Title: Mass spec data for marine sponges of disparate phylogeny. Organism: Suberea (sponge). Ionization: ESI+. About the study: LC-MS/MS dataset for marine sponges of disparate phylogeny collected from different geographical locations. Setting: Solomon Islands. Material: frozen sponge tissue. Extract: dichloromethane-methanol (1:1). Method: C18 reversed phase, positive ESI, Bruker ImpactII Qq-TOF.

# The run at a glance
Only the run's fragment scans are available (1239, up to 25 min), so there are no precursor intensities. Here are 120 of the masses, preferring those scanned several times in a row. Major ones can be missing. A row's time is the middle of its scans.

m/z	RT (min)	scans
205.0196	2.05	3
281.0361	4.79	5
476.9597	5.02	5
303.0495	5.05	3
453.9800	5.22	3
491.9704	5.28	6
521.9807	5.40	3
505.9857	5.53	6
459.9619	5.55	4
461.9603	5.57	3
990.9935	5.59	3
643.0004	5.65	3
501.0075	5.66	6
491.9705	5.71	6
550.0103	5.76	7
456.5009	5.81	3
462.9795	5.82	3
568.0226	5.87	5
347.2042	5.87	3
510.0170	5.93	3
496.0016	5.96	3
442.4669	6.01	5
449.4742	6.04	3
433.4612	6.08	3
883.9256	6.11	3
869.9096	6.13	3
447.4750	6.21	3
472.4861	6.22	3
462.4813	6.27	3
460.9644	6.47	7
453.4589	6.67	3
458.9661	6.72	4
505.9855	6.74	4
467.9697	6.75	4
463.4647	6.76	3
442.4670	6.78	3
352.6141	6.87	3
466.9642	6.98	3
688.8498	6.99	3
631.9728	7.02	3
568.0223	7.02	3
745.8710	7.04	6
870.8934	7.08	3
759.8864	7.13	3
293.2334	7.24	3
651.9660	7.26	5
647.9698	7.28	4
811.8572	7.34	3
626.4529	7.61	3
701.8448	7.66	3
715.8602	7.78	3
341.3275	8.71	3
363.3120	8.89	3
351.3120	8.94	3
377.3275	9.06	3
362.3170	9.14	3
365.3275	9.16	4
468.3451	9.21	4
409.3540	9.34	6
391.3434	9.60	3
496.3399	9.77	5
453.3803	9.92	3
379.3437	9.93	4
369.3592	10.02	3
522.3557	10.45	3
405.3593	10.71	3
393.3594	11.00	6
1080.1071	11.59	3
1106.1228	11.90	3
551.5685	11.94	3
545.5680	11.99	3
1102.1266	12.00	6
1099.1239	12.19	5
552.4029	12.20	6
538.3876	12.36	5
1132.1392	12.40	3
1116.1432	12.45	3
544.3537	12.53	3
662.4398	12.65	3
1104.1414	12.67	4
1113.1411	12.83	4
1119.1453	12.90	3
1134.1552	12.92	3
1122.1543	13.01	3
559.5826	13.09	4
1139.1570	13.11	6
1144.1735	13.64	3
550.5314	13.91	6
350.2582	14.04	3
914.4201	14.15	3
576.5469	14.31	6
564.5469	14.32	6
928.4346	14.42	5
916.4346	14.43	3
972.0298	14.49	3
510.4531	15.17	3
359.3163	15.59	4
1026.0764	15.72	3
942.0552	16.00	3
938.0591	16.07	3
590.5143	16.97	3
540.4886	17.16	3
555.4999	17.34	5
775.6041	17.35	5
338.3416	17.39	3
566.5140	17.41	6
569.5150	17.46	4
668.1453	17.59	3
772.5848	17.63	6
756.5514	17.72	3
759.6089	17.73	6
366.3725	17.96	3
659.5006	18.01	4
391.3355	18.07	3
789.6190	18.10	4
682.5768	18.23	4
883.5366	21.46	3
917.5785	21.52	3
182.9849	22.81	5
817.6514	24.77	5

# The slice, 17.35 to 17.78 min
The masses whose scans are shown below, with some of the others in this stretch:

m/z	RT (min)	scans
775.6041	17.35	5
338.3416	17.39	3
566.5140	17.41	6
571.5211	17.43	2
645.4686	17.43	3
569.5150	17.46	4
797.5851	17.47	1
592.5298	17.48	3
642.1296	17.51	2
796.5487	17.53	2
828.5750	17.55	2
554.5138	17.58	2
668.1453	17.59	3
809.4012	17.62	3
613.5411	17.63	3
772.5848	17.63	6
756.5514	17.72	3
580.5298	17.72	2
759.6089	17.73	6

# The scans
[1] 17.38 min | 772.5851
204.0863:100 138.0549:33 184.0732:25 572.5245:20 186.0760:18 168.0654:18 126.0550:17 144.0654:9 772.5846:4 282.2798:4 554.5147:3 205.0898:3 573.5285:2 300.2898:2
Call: C43H83NO8P+; most likely C43H82NO8P as [M+H]+. No structure assigned. Estimated probability 0.92. Likely class: Glycerophospholipids.
Peak formulas, by exact mass: m/z 126.0550 C6H8NO2+; m/z 138.0549 C7H8NO2+; m/z 144.0654 C6H10NO3+; m/z 168.0654 C8H10NO3+; m/z 184.0732 C5H15NO4P+; m/z 186.0760 C8H12NO4+; m/z 204.0863 C8H14NO5+; m/z 572.5245 C34H70NO5+; m/z 772.5846 C43H83NO8P+ precursor

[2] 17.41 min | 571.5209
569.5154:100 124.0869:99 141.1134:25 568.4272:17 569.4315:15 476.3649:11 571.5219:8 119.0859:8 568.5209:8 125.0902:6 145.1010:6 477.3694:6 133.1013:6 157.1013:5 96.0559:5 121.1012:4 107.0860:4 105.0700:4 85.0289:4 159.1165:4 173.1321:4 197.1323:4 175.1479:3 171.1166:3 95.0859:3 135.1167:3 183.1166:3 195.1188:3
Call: Fragments with one fitting formula: 145.1010 C11H13+, 141.1134 C6H13N4+, 133.1013 C10H13+, 124.0869 C6H10N3+, 119.0859 C9H11+. No confident formula. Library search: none.

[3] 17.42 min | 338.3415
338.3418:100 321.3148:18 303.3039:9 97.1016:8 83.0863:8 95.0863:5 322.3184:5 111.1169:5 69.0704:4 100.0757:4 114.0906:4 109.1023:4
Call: [M+H]+ of FA 22:1 amide, C22H43NO. Estimated probability 0.95.
Peak formulas, by exact mass: m/z 69.0704 C5H9+; m/z 83.0863 C6H11+; m/z 95.0863 C7H11+; m/z 97.1016 C7H13+; m/z 100.0757 C5H10NO+; m/z 109.1023 C8H13+; m/z 111.1169 C8H15+; m/z 321.3148 C22H41O+; m/z 338.3418 C22H44NO+ precursor

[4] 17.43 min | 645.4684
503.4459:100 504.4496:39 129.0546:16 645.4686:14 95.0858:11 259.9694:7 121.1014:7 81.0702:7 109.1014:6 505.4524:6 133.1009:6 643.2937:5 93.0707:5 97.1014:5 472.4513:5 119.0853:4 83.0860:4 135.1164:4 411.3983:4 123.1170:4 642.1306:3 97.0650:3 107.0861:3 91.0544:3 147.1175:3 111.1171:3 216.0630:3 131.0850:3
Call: Tentative composition C37H66NaO7+. Estimated probability 0.52.
Peak formulas, by exact mass: m/z 81.0702 C6H9+; m/z 83.0860 C6H11+; m/z 93.0707 C7H9+; m/z 95.0858 C7H11+; m/z 97.1014 C7H13+; m/z 109.1014 C8H13+; m/z 119.0853 C9H11+; m/z 121.1014 C9H13+; m/z 129.0546 C6H9O3+; m/z 133.1009 C10H13+; m/z 135.1164 C10H15+; m/z 645.4686 C37H66NaO7+ precursor

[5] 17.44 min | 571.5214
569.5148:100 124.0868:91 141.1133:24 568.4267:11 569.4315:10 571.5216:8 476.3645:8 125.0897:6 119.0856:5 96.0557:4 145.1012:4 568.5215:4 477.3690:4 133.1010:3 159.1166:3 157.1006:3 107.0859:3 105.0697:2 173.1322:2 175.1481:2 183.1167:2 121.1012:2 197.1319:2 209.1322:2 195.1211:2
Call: Tentative composition C36H65N4O+. What was isolated is the M+2 isotope of that ion. Estimated probability 0.53.

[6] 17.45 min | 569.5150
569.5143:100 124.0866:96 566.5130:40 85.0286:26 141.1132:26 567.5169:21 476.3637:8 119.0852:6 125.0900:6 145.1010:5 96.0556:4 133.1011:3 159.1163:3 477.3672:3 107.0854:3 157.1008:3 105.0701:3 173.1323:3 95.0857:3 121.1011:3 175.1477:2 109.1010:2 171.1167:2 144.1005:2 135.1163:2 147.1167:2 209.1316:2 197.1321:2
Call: Tentative composition C36H65N4O+. Estimated probability 0.73.
Peak formulas, by exact mass: m/z 96.0556 C4H6N3+; m/z 119.0852 C9H11+; m/z 124.0866 C6H10N3+; m/z 141.1132 C6H13N4+; m/z 145.1010 C11H13+; m/z 569.5143 C36H65N4O+ precursor

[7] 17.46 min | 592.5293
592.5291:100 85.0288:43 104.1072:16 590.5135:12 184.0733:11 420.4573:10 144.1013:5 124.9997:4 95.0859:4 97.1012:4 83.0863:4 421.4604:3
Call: Tentatively the lipid CAR 30:2 (C37H69NO4, [M+H]+). Estimated probability 0.73.
Peak formulas, by exact mass: m/z 83.0863 C6H11+; m/z 85.0288 C4H5O2+; m/z 95.0859 C7H11+; m/z 97.1012 C7H13+; m/z 104.1072 C5H14NO+; m/z 420.4573 C29H58N+; m/z 592.5291 C37H70NO4+ precursor

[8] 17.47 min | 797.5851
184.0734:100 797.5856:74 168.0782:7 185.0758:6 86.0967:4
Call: Tentative composition C45H83NO8P+.

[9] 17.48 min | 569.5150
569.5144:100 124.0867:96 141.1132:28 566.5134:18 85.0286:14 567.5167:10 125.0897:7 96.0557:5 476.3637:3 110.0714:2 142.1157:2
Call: Tentative composition C36H65N4O+. Estimated probability 0.73.
Peak formulas, by exact mass: m/z 96.0557 C4H6N3+; m/z 124.0867 C6H10N3+; m/z 141.1132 C6H13N4+; m/z 569.5144 C36H65N4O+ precursor

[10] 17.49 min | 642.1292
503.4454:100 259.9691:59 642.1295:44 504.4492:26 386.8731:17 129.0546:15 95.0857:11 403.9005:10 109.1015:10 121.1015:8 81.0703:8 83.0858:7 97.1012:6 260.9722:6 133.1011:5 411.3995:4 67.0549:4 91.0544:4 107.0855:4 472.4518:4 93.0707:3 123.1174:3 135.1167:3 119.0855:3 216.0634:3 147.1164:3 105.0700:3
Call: Fragments with one fitting formula: 121.1015 C9H13+, 109.1015 C8H13+, 97.1012 C7H13+, 95.0857 C7H11+, 83.0858 C6H11+, 81.0703 C6H9+. No confident formula. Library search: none.

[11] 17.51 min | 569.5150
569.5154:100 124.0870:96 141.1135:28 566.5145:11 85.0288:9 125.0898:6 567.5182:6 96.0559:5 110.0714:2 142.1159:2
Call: Tentative composition C36H65N4O+. Estimated probability 0.73.
Peak formulas, by exact mass: m/z 96.0559 C4H6N3+; m/z 124.0870 C6H10N3+; m/z 141.1135 C6H13N4+; m/z 569.5154 C36H65N4O+ precursor

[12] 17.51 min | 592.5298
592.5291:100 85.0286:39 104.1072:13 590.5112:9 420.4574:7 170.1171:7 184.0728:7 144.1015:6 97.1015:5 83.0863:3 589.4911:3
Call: Tentatively the lipid CAR 30:2 (C37H69NO4, [M+H]+). Estimated probability 0.72.
Peak formulas, by exact mass: m/z 83.0863 C6H11+; m/z 85.0286 C4H5O2+; m/z 97.1015 C7H13+; m/z 104.1072 C5H14NO+; m/z 144.1015 C7H14NO2+; m/z 170.1171 C9H16NO2+; m/z 420.4574 C29H58N+; m/z 592.5291 C37H70NO4+ precursor

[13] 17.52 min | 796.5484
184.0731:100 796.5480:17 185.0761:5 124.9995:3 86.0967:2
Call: C44H79NO9P+; most likely C44H78NO9P as [M+H]+. No structure assigned. Estimated probability 0.96. Likely class: Glycerophospholipids.
Peak formulas, by exact mass: m/z 184.0731 C5H15NO4P+; m/z 796.5480 C44H79NO9P+ precursor

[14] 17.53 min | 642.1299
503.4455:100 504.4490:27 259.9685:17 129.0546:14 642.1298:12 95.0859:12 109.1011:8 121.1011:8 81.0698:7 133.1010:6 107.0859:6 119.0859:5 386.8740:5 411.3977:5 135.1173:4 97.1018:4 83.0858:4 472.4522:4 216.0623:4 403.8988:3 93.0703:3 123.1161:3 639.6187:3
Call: Fragments with one fitting formula: 133.1010 C10H13+, 121.1011 C9H13+, 119.0859 C9H11+, 109.1011 C8H13+, 107.0859 C8H11+, 95.0859 C7H11+, 81.0698 C6H9+. No confident formula. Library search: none.

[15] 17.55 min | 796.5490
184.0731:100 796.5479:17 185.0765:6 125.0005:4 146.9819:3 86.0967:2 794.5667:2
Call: C44H79NO9P+; most likely C44H78NO9P as [M+H]+. No structure assigned. Estimated probability 0.96. Likely class: Glycerophospholipids.
Peak formulas, by exact mass: m/z 184.0731 C5H15NO4P+; m/z 796.5479 C44H79NO9P+ precursor

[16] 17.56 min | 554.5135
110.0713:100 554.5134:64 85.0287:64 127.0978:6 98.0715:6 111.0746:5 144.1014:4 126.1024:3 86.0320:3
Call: Tentative composition C34H68NO4+.

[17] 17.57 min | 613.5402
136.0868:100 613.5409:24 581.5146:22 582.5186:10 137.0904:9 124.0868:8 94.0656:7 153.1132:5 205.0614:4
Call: Neutral losses: CH4O to 581.5146. Fragments with one fitting formula: 136.0868 C7H10N3+, 124.0868 C6H10N3+, 94.0656 C6H8N+. No confident formula. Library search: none.

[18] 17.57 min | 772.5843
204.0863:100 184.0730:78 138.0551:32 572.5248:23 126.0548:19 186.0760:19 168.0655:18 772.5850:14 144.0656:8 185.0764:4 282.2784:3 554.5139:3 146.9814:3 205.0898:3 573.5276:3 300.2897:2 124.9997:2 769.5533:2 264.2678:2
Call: C43H83NO8P+; most likely C43H82NO8P as [M+H]+. No structure assigned. Estimated probability 0.94. Likely class: Glycerophospholipids.
Peak formulas, by exact mass: m/z 126.0548 C6H8NO2+; m/z 138.0551 C7H8NO2+; m/z 144.0656 C6H10NO3+; m/z 168.0655 C8H10NO3+; m/z 184.0730 C5H15NO4P+; m/z 204.0863 C8H14NO5+; m/z 572.5248 C34H70NO5+; m/z 772.5850 C43H83NO8P+ precursor

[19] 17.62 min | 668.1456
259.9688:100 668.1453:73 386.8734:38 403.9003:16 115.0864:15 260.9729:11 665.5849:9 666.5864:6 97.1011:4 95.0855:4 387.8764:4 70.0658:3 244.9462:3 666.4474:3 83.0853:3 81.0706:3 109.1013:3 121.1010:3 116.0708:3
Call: Likely inorganic or metal-containing ion. Estimated probability 0.80.

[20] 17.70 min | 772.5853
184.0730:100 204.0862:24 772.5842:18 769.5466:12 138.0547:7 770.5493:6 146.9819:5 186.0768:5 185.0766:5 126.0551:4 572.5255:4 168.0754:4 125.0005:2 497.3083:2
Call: C43H83NO8P+; most likely C43H82NO8P as [M+H]+. No structure assigned. Estimated probability 0.93. Likely class: Glycerophospholipids.
Peak formulas, by exact mass: m/z 126.0551 C6H8NO2+; m/z 138.0547 C7H8NO2+; m/z 184.0730 C5H15NO4P+; m/z 572.5255 C34H70NO5+; m/z 772.5842 C43H83NO8P+ precursor

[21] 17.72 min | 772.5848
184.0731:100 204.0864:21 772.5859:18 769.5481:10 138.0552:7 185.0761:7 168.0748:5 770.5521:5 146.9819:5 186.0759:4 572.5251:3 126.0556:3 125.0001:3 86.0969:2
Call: C43H83NO8P+; most likely C43H82NO8P as [M+H]+. No structure assigned. Estimated probability 0.93. Likely class: Glycerophospholipids.
Peak formulas, by exact mass: m/z 138.0552 C7H8NO2+; m/z 184.0731 C5H15NO4P+; m/z 204.0864 C8H14NO5+; m/z 772.5859 C43H83NO8P+ precursor

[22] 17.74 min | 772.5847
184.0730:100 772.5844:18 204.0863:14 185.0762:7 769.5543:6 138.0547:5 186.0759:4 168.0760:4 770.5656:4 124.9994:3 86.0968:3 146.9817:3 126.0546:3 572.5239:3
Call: C43H83NO8P+; most likely C43H82NO8P as [M+H]+. No structure assigned. Estimated probability 0.95. Likely class: Glycerophospholipids.
Peak formulas, by exact mass: m/z 138.0547 C7H8NO2+; m/z 184.0730 C5H15NO4P+; m/z 204.0863 C8H14NO5+; m/z 772.5844 C43H83NO8P+ precursor

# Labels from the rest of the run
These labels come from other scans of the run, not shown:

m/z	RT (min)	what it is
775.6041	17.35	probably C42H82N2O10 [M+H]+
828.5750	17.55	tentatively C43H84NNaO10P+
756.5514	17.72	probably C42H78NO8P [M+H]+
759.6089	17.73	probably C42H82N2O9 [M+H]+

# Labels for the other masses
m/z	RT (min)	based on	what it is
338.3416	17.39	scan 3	FA 22:1 amide, C22H43NO [M+H]+, usually a lab contaminant
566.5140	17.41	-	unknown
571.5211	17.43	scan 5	perhaps an isotope peak of C36H65N4O+
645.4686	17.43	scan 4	tentatively C37H66NaO7+
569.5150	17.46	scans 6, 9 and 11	tentatively C36H65N4O+
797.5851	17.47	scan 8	perhaps an isotope peak of C45H83NO8P+
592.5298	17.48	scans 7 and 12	tentatively CAR 30:2, C37H69NO4 [M+H]+
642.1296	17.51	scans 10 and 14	unknown
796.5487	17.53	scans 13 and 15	probably C44H78NO9P [M+H]+
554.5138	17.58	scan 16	tentatively C34H68NO4+
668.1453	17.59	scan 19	probably an inorganic or metal-containing ion
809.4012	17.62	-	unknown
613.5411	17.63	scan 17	unknown
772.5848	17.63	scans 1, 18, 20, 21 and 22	probably C43H82NO8P [M+H]+
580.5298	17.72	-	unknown